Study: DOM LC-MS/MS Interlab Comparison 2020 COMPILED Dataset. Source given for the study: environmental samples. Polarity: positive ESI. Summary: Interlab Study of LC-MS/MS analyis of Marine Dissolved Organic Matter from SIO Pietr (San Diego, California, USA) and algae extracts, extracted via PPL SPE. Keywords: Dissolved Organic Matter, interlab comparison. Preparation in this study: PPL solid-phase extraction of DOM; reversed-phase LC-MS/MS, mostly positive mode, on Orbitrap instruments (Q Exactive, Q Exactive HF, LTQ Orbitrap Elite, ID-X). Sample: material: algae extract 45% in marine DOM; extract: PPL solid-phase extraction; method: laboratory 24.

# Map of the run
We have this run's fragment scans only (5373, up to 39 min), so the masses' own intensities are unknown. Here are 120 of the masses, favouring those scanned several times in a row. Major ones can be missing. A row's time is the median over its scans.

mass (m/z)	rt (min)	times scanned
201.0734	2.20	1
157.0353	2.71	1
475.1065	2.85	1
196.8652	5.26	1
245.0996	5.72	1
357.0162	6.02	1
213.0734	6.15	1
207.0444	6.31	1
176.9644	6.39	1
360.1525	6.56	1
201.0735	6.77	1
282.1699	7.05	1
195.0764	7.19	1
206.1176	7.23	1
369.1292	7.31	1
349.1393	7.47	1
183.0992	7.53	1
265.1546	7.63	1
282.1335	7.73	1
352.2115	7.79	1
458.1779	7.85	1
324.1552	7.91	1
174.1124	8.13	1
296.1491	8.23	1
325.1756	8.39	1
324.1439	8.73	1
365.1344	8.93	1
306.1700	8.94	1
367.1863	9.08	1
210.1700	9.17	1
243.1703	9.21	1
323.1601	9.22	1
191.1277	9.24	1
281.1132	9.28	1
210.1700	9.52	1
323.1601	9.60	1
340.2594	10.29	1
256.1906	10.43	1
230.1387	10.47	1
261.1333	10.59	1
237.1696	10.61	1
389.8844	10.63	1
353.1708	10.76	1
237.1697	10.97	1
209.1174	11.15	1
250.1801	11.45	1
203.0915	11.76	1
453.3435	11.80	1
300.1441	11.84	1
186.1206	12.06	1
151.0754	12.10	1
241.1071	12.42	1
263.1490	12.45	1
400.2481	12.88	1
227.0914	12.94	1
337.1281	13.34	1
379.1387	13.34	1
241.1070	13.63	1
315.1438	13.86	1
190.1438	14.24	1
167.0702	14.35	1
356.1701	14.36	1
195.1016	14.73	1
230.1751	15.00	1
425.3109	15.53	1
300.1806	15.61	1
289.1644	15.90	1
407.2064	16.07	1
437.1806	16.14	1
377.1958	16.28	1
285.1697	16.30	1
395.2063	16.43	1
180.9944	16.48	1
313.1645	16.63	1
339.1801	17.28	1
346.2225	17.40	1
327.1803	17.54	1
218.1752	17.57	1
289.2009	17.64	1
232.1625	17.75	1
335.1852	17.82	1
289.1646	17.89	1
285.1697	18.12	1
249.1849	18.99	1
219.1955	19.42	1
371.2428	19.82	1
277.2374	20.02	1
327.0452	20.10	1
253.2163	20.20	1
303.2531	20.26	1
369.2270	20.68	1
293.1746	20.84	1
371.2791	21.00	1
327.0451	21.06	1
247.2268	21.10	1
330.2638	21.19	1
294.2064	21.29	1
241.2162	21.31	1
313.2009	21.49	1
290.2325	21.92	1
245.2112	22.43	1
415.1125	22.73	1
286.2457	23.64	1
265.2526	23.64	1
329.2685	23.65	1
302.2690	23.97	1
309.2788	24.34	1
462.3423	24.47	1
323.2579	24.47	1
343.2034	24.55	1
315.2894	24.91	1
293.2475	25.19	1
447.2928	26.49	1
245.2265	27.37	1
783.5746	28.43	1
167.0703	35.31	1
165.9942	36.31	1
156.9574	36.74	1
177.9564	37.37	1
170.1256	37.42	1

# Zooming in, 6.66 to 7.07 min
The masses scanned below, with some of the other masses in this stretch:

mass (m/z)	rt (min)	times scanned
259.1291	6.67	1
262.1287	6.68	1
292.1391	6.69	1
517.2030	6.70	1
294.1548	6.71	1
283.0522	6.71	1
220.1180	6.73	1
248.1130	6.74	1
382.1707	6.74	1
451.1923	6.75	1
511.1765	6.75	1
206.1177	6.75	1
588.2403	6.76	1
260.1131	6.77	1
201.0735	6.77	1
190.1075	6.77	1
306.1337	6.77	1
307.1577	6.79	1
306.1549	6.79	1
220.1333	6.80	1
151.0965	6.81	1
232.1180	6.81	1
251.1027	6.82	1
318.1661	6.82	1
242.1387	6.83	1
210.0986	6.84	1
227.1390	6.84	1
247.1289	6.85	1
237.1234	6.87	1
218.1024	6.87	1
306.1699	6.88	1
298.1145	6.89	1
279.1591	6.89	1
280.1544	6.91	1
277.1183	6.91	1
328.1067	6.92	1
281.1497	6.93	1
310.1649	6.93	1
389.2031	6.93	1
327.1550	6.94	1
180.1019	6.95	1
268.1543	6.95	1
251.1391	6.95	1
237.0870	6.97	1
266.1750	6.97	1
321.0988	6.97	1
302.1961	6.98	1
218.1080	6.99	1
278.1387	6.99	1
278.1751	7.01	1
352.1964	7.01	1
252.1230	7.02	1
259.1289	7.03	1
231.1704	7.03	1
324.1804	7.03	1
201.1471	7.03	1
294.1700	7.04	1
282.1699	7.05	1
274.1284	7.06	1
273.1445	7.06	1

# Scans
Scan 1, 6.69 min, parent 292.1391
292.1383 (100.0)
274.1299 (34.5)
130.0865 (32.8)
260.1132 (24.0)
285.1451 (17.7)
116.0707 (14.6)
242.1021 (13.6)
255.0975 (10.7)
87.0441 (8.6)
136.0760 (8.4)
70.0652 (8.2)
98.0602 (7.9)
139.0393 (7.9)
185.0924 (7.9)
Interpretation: Ion formula C12H22NO7+; adduct and structure open. This scan alone may not settle the call. Estimated probability 0.91.
Peak formulas, by exact mass: 70.0652 C4H8N+; 87.0441 C4H7O2+; 98.0602 C5H8NO+; 116.0707 C5H10NO2+; 130.0865 C6H12NO2+; 136.0760 C8H10NO+; 139.0393 C7H7O3+; 242.1021 C11H16NO5+; 260.1132 C11H18NO6+ loss of CH4O; 292.1383 C12H22NO7+ precursor

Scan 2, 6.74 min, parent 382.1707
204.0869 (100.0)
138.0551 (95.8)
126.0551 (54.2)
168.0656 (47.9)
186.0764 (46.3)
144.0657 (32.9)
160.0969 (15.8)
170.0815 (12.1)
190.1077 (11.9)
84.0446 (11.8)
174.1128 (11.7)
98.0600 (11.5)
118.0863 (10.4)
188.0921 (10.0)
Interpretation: [M+H]+ of C15H27NO10; a weak lead is alpha-Fucp-(1->3)-GlcpNAcOMe, COC1OC(CO)C(O)C(OC2OC(C)C(O)C(O)C2O)C1NC(C)=O or something close to it. Estimated probability 0.50. Likely class: Organooxygen compounds.
Peak formulas, by exact mass: 84.0446 C4H6NO+; 98.0600 C5H8NO+; 118.0863 C5H12NO2+; 126.0551 C6H8NO2+; 138.0551 C7H8NO2+; 144.0657 C6H10NO3+; 160.0969 C7H14NO3+; 168.0656 C8H10NO3+; 170.0815 C8H12NO3+; 174.1128 C8H16NO3+; 186.0764 C8H12NO4+; 188.0921 C8H14NO4+; 190.1077 C8H16NO4+; 204.0869 C8H14NO5+

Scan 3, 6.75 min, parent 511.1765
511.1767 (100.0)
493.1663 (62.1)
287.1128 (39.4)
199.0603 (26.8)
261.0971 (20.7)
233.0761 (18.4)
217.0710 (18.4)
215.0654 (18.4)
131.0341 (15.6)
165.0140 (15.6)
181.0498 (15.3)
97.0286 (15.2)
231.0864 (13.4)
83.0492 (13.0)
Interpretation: Mass differences fit H2O to 493.1663. Fragments with one fitting formula: 131.0341 C5H7O4+, 97.0286 C5H5O2+, 83.0492 C5H7O+.

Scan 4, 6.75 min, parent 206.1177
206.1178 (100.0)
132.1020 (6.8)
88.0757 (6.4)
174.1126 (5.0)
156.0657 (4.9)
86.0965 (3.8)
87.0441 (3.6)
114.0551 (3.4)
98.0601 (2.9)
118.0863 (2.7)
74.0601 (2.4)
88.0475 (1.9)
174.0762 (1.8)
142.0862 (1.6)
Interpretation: Best ion formula, uncertain: C12H16NO2+. Estimated probability 0.86.
Peak formulas, by exact mass: 74.0601 C3H8NO+; 86.0965 C5H12N+; 87.0441 C4H7O2+; 88.0757 C4H10NO+; 98.0601 C5H8NO+; 114.0551 C5H8NO2+ loss of C7H8; 118.0863 C5H12NO2+ loss of C7H4; 142.0862 C7H12NO2+ loss of C5H4; 206.1178 C12H16NO2+ precursor

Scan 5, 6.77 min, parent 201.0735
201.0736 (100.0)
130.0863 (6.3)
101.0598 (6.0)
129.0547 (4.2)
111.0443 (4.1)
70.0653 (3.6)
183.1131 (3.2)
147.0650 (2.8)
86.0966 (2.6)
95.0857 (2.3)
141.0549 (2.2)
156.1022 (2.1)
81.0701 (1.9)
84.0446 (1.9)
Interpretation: Fragments with one fitting formula: 147.0650 C6H11O4+, 129.0547 C6H9O3+, 101.0598 C5H9O2+, 84.0446 C4H6NO+, 70.0653 C4H8N+. Often a marker: 84.0446 (glutamate or glutamine fragment), 70.0653 (proline immonium); isomers are possible.

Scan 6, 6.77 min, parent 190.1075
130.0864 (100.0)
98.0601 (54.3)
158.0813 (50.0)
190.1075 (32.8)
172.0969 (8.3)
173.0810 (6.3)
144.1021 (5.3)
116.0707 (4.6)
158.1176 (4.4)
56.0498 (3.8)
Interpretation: Ion formula C8H16NO4+; adduct and structure open. Estimated probability 0.99.
Peak formulas, by exact mass: 98.0601 C5H8NO+ loss of C3H8O3; 116.0707 C5H10NO2+ loss of C3H6O2; 130.0864 C6H12NO2+ loss of C2H4O2; 144.1021 C7H14NO2+ loss of CH2O2; 158.0813 C7H12NO3+ loss of CH4O; 172.0969 C8H14NO3+ loss of H2O; 173.0810 C8H13O4+ loss of NH3; 190.1075 C8H16NO4+ precursor

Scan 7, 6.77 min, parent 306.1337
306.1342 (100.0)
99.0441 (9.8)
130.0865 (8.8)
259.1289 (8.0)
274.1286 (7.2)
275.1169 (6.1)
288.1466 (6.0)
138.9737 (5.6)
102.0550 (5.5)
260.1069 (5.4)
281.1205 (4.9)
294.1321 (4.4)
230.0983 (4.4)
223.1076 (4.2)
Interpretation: Best ion formula, uncertain: C16H20NO5+. This spectrum alone may not be enough to confirm it.

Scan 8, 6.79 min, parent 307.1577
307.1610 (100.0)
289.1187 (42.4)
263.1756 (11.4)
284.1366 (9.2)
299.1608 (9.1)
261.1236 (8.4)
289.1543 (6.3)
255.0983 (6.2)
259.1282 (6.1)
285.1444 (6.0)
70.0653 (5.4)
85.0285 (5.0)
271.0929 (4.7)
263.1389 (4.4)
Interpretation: Best ion formula, uncertain: C13H24NO7+. The selected precursor is its M+1 isotope peak.

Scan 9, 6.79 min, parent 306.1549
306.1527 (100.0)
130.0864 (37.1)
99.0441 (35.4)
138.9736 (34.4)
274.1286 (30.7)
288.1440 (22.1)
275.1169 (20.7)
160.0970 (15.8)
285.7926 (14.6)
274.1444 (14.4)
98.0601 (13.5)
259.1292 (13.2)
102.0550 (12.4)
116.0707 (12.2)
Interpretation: Ion C13H24NO7+, likely [M+H]+ of C13H23NO7; structure open. Estimated probability 0.75.
Peak formulas, by exact mass: 98.0601 C5H8NO+; 99.0441 C5H7O2+; 102.0550 C4H8NO2+; 116.0707 C5H10NO2+; 130.0864 C6H12NO2+; 160.0970 C7H14NO3+; 274.1286 C12H20NO6+ loss of CH4O; 288.1440 C13H22NO6+ loss of H2O; 306.1527 C13H24NO7+ precursor

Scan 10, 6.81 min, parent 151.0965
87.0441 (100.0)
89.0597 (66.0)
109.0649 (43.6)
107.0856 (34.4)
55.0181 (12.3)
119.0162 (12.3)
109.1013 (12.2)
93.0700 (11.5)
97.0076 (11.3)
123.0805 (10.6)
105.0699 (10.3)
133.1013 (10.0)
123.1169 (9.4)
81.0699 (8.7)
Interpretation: Ion formula C6H15O4+; adduct and structure open. Estimated probability 0.90.
Peak formulas, by exact mass: 55.0181 C3H3O+; 87.0441 C4H7O2+; 89.0597 C4H9O2+ loss of C2H6O2

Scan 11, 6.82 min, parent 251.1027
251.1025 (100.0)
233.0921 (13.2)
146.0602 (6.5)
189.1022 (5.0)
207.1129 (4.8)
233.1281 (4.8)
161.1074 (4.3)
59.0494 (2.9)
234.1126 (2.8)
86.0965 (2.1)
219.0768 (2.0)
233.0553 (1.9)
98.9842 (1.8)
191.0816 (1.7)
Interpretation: Ion formula C12H15N2O4+; adduct and structure open. This scan alone may not settle the call. Estimated probability 0.96.
Peak formulas, by exact mass: 59.0494 C3H7O+; 146.0602 C9H8NO+; 161.1074 C10H13N2+ loss of C2H2O4; 189.1022 C11H13N2O+ loss of CH2O3; 191.0816 C10H11N2O2+ loss of C2H4O2; 207.1129 C11H15N2O2+ loss of CO2; 219.0768 C11H11N2O3+ loss of CH4O; 233.0921 C12H13N2O3+ loss of H2O; 251.1025 C12H15N2O4+ precursor

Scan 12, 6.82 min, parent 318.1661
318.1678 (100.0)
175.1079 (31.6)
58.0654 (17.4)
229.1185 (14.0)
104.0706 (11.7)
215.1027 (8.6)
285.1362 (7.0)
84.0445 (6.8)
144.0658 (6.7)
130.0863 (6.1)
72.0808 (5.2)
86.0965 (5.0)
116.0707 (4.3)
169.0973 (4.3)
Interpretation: Ion C13H24N3O6+, likely [M+H]+ of C13H23N3O6; structure open. Estimated probability 0.84.
Peak formulas, by exact mass: 58.0654 C3H8N+; 72.0808 C4H10N+; 84.0445 C4H6NO+; 86.0965 C5H12N+; 104.0706 C4H10NO2+; 116.0707 C5H10NO2+; 130.0863 C6H12NO2+; 144.0658 C6H10NO3+; 169.0973 C8H13N2O2+; 175.1079 C7H15N2O3+; 215.1027 C9H15N2O4+; 229.1185 C10H17N2O4+ loss of C3H7NO2; 318.1678 C13H24N3O6+ precursor

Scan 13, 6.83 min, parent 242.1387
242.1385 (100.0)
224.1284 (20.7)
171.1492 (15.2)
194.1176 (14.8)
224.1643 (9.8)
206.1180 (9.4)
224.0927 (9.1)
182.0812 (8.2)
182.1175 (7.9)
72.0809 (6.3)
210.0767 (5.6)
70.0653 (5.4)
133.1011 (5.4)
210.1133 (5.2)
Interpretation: Ion formula C12H20NO4+; adduct and structure open. Estimated probability 1.00.
Peak formulas, by exact mass: 70.0653 C4H8N+; 72.0809 C4H10N+; 133.1011 C10H13+; 182.0812 C9H12NO3+ loss of C3H8O; 182.1175 C10H16NO2+ loss of C2H4O2; 194.1176 C11H16NO2+ loss of CH4O2; 206.1180 C12H16NO2+ loss of 2 H2O; 210.1133 C11H16NO3+ loss of CH4O; 224.1284 C12H18NO3+ loss of H2O; 242.1385 C12H20NO4+ precursor

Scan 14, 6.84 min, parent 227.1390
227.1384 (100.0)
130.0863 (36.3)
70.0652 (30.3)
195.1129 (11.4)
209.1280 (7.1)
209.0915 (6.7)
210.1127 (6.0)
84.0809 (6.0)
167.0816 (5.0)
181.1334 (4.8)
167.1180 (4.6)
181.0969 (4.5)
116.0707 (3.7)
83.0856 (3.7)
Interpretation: Ion C11H19N2O3+, likely [M+H]+ of C11H18N2O3; structure open. Estimated probability 0.96.
Peak formulas, by exact mass: 70.0652 C4H8N+; 83.0856 C6H11+; 84.0809 C5H10N+; 116.0707 C5H10NO2+; 130.0863 C6H12NO2+ loss of C5H7NO; 167.0816 C8H11N2O2+ loss of C3H8O; 167.1180 C9H15N2O+ loss of C2H4O2; 181.0969 C9H13N2O2+ loss of C2H6O; 181.1334 C10H17N2O+ loss of CH2O2; 195.1129 C10H15N2O2+ loss of CH4O; 209.1280 C11H17N2O2+ loss of H2O; 210.1127 C11H16NO3+ loss of NH3; 227.1384 C11H19N2O3+ precursor

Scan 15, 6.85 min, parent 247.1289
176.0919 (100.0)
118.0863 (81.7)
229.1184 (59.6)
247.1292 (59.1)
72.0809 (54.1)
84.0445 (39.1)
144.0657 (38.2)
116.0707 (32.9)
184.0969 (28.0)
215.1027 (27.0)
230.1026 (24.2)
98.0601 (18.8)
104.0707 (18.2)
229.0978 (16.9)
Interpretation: Ion C10H19N2O5+, likely [M+H]+ of C10H18N2O5; structure open. Estimated probability 0.97. Likely class: Carboxylic acids and derivatives.
Peak formulas, by exact mass: 72.0809 C4H10N+; 84.0445 C4H6NO+; 98.0601 C5H8NO+; 104.0707 C4H10NO2+; 116.0707 C5H10NO2+; 118.0863 C5H12NO2+; 144.0657 C6H10NO3+; 176.0919 C7H14NO4+ loss of C3H5NO; 184.0969 C9H14NO3+ loss of CH5NO2; 215.1027 C9H15N2O4+ loss of CH4O; 229.1184 C10H17N2O4+ loss of H2O; 230.1026 C10H16NO5+ loss of NH3; 247.1292 C10H19N2O5+ precursor
Candidates for C10H18N2O5 [M+H]+, with the chance of each: gamma-glutamylvaline, CC(C)C(NC(=O)CCC(N)C(=O)O)C(=O)O, p=0.19; 2-amino-5-[[(1S)-1-carboxybutyl]amino]-5-oxopentanoic acid, CCCC(NC(=O)CCC(N)C(=O)O)C(=O)O, p=0.04; H-glu-val-oh, CC(C)C(NC(=O)C(N)CCC(=O)O)C(=O)O, p=0.04; not listed, p=0.73

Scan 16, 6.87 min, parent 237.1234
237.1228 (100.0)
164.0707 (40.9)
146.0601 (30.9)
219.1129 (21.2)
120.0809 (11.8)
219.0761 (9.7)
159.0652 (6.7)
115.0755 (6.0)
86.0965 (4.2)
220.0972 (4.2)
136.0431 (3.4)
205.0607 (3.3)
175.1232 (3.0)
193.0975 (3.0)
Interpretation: Ion C12H17N2O3+, likely [M+H]+ of C12H16N2O3; structure open. Estimated probability 0.87.
Peak formulas, by exact mass: 86.0965 C5H12N+; 115.0755 C6H11O2+; 120.0809 C8H10N+; 146.0601 C9H8NO+ loss of C3H9NO2; 164.0707 C9H10NO2+ loss of C3H7NO; 175.1232 C11H15N2+ loss of CH2O3; 193.0975 C10H13N2O2+ loss of C2H4O; 219.1129 C12H15N2O2+ loss of H2O; 220.0972 C12H14NO3+ loss of NH3; 237.1228 C12H17N2O3+ precursor

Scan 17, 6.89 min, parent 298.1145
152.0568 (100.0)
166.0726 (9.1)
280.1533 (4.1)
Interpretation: Ion formula C11H16N5O5+; adduct and structure open. Estimated probability 1.00.
Peak formulas, by exact mass: 152.0568 C5H6N5O+; 166.0726 C6H8N5O+

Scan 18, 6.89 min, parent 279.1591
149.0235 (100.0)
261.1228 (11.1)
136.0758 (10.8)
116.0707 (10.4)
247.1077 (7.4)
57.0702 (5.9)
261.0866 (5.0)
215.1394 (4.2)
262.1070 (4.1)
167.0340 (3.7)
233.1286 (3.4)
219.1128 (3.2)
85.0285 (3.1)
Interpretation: Ion C16H23O4+, likely [M+H]+ of C16H22O4; structure open. Estimated probability 0.99.
Peak formulas, by exact mass: 57.0702 C4H9+; 149.0235 C8H5O3+
Candidates for C16H22O4 [M+H]+, with the chance of each: Dibutyl phthalate, CCCCOC(=O)c1ccccc1C(=O)OCCCC, p=0.32; Octyl hydrogen phthalate, CCCCCCCCOC(=O)c1ccccc1C(=O)O, p=0.08; Diisobutyl phthalate, CC(C)COC(=O)c1ccccc1C(=O)OCC(C)C, p=0.06; Butyl isobutyl phthalate, CCCCOC(=O)c1ccccc1C(=O)OCC(C)C, p=0.04; not listed, p=0.50

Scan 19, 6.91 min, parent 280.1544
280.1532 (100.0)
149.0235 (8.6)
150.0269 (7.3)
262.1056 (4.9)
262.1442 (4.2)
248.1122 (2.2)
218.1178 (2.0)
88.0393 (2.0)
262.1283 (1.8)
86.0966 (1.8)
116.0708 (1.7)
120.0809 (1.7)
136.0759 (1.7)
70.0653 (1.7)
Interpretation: Ion formula C15H22NO4+; adduct and structure open. Estimated probability 0.95.
Peak formulas, by exact mass: 70.0653 C4H8N+; 86.0966 C5H12N+; 88.0393 C3H6NO2+; 116.0708 C5H10NO2+; 120.0809 C8H10N+; 136.0759 C8H10NO+; 149.0235 C8H5O3+; 218.1178 C13H16NO2+ loss of C2H6O2; 262.1442 C15H20NO3+ loss of H2O; 280.1532 C15H22NO4+ precursor

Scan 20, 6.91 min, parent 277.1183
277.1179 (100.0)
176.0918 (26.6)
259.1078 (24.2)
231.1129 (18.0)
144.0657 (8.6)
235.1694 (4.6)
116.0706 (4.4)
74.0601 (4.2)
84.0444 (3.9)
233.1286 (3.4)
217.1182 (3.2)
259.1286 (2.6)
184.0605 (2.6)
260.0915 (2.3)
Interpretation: Ion C14H17N2O4+, likely [M+H]+ of C14H16N2O4; structure open. Estimated probability 0.73.
Peak formulas, by exact mass: 74.0601 C3H8NO+; 84.0444 C4H6NO+; 116.0706 C5H10NO2+; 144.0657 C6H10NO3+; 184.0605 C8H10NO4+ loss of C6H7N; 231.1129 C13H15N2O2+ loss of CH2O2; 233.1286 C13H17N2O2+ loss of CO2; 259.1078 C14H15N2O3+ loss of H2O; 260.0915 C14H14NO4+ loss of NH3; 277.1179 C14H17N2O4+ precursor

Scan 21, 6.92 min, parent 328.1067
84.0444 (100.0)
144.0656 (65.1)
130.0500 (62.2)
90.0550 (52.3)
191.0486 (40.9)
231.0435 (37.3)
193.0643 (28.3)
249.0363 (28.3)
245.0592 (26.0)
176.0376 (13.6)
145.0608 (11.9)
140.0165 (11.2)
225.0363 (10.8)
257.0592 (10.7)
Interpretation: Fragments with one fitting formula: 145.0608 C5H9N2O3+, 144.0656 C6H10NO3+, 130.0500 C5H8NO3+, 90.0550 C3H8NO2+, 84.0444 C4H6NO+. Often a marker: 84.0444 (glutamate or glutamine fragment); isomers are possible. Candidate ion formulas, none certain: C12H18N5O4S+ 0.15.

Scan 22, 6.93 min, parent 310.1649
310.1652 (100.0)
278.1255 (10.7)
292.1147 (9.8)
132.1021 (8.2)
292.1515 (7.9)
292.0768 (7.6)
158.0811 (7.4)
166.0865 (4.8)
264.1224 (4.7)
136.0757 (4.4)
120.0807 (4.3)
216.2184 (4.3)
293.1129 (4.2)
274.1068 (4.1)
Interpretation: Best ion formula, uncertain: C16H24NO5+. Another ion of the same compound would help confirm this.

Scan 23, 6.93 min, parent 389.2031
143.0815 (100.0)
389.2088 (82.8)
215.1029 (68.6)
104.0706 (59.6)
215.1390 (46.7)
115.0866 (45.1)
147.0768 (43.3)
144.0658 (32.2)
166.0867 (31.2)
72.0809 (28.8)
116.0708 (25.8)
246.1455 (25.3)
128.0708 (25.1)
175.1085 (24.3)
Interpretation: Ion C16H29N4O7+, likely [M+H]+ of C16H28N4O7; structure open. Estimated probability 0.84.
Peak formulas, by exact mass: 72.0809 C4H10N+; 104.0706 C4H10NO2+; 115.0866 C5H11N2O+; 116.0708 C5H10NO2+; 128.0708 C6H10NO2+; 143.0815 C6H11N2O2+; 144.0658 C6H10NO3+; 147.0768 C5H11N2O3+; 166.0867 C9H12NO2+; 175.1085 C7H15N2O3+; 215.1029 C9H15N2O4+; 215.1390 C10H19N2O3+; 246.1455 C10H20N3O4+

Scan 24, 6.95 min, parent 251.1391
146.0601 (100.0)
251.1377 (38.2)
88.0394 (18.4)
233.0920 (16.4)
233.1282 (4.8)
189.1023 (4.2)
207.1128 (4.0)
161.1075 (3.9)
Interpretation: Ion C13H19N2O3+, likely [M+H]+ of C13H18N2O3; structure open. Estimated probability 0.71.
Peak formulas, by exact mass: 88.0394 C3H6NO2+; 146.0601 C9H8NO+; 189.1023 C11H13N2O+ loss of C2H6O2; 233.1282 C13H17N2O2+ loss of H2O; 251.1377 C13H19N2O3+ precursor

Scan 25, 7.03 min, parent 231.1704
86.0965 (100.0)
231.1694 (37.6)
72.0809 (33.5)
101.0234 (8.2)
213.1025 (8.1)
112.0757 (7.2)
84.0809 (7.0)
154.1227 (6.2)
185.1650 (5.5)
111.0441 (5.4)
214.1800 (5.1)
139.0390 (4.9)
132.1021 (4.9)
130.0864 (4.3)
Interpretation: Ion C11H23N2O3+, likely [M+H]+ of C11H22N2O3; structure open. Estimated probability 0.99.
Peak formulas, by exact mass: 72.0809 C4H10N+; 84.0809 C5H10N+; 86.0965 C5H12N+; 101.0234 C4H5O3+; 111.0441 C6H7O2+; 112.0757 C6H10NO+; 130.0864 C6H12NO2+; 132.1021 C6H14NO2+ loss of C5H9NO; 154.1227 C9H16NO+ loss of C2H7NO2; 185.1650 C10H21N2O+ loss of CH2O2; 231.1694 C11H23N2O3+ precursor
Candidates for C11H22N2O3 [M+H]+, with the chance of each: Leucylvaline, CC(C)CC(N)C(=O)NC(C(=O)O)C(C)C, p=0.06; CCCCNCC(=O)NC(C(=O)O)C(C)C, p=0.04; not listed, p=0.90

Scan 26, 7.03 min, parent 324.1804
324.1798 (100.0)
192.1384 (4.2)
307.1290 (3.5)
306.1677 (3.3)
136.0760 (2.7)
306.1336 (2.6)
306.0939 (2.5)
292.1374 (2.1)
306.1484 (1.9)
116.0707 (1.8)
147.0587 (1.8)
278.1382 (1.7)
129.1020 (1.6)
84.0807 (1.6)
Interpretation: Best ion formula, uncertain: C17H26NO5+. Another ion of the same compound would help confirm this.

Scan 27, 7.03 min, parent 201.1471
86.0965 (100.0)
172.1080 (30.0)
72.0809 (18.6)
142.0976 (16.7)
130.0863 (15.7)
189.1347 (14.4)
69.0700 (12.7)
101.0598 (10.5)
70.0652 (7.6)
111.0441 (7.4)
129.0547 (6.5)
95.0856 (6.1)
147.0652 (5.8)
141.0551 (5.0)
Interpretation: Fragments with one fitting formula: 172.1080 C7H14N3O2+, 142.0976 C6H12N3O+, 130.0863 C6H12NO2+, 129.0547 C6H9O3+, 101.0598 C5H9O2+, 95.0856 C7H11+, 69.0700 C5H9+.

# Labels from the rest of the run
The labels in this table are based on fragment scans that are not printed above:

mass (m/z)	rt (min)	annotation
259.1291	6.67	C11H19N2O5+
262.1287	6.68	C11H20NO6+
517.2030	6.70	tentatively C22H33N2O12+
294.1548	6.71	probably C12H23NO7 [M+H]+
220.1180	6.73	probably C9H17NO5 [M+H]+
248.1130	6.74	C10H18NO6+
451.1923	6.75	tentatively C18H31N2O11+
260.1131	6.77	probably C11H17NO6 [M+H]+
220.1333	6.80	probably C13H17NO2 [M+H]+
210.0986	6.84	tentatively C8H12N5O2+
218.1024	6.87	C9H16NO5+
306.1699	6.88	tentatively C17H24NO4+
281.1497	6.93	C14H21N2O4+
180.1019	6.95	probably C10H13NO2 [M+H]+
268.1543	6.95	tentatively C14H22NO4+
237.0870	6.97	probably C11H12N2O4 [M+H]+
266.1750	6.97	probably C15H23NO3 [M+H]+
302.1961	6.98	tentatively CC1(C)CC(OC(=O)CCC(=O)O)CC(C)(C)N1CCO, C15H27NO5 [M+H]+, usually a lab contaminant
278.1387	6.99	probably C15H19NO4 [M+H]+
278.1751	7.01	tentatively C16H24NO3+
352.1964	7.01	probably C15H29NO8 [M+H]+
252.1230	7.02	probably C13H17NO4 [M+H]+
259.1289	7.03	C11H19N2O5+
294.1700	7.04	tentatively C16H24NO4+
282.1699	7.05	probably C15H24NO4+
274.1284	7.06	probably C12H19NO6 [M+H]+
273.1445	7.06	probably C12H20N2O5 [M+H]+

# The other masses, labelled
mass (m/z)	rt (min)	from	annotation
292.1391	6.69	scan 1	probably C12H22NO7+
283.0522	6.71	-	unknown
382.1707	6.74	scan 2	tentatively alpha-Fucp-(1->3)-GlcpNAcOMe or an isomer, C15H27NO10 [M+H]+
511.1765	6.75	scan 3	unknown
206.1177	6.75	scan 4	tentatively C12H16NO2+
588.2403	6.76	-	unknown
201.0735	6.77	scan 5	unknown
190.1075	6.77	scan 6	C8H16NO4+
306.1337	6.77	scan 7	tentatively C16H20NO5+
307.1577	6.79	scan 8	perhaps an isotope peak of C13H24NO7+
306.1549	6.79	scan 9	probably C13H23NO7 [M+H]+
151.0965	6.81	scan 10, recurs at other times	C6H15O4+ (perhaps background, or a peak's tail)
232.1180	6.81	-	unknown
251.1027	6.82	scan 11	probably C12H15N2O4+
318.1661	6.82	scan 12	probably C13H23N3O6 [M+H]+
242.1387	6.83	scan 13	C12H20NO4+
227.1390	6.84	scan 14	probably C11H18N2O3 [M+H]+
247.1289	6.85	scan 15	probably C10H18N2O5 [M+H]+
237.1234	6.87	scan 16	probably C12H16N2O3 [M+H]+
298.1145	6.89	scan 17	C11H16N5O5+
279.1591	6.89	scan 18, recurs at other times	probably C16H22O4 [M+H]+ (perhaps background, or a peak's tail)
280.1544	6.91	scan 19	C15H22NO4+
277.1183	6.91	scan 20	probably C14H16N2O4 [M+H]+
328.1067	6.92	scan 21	unknown
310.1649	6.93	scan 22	tentatively C16H24NO5+
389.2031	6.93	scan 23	probably C16H28N4O7 [M+H]+
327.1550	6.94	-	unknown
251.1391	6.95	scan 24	probably C13H18N2O3 [M+H]+
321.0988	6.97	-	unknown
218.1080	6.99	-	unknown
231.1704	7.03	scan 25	probably C11H22N2O3 [M+H]+
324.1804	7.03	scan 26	tentatively C17H26NO5+
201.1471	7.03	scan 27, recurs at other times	unknown (perhaps background, or a peak's tail)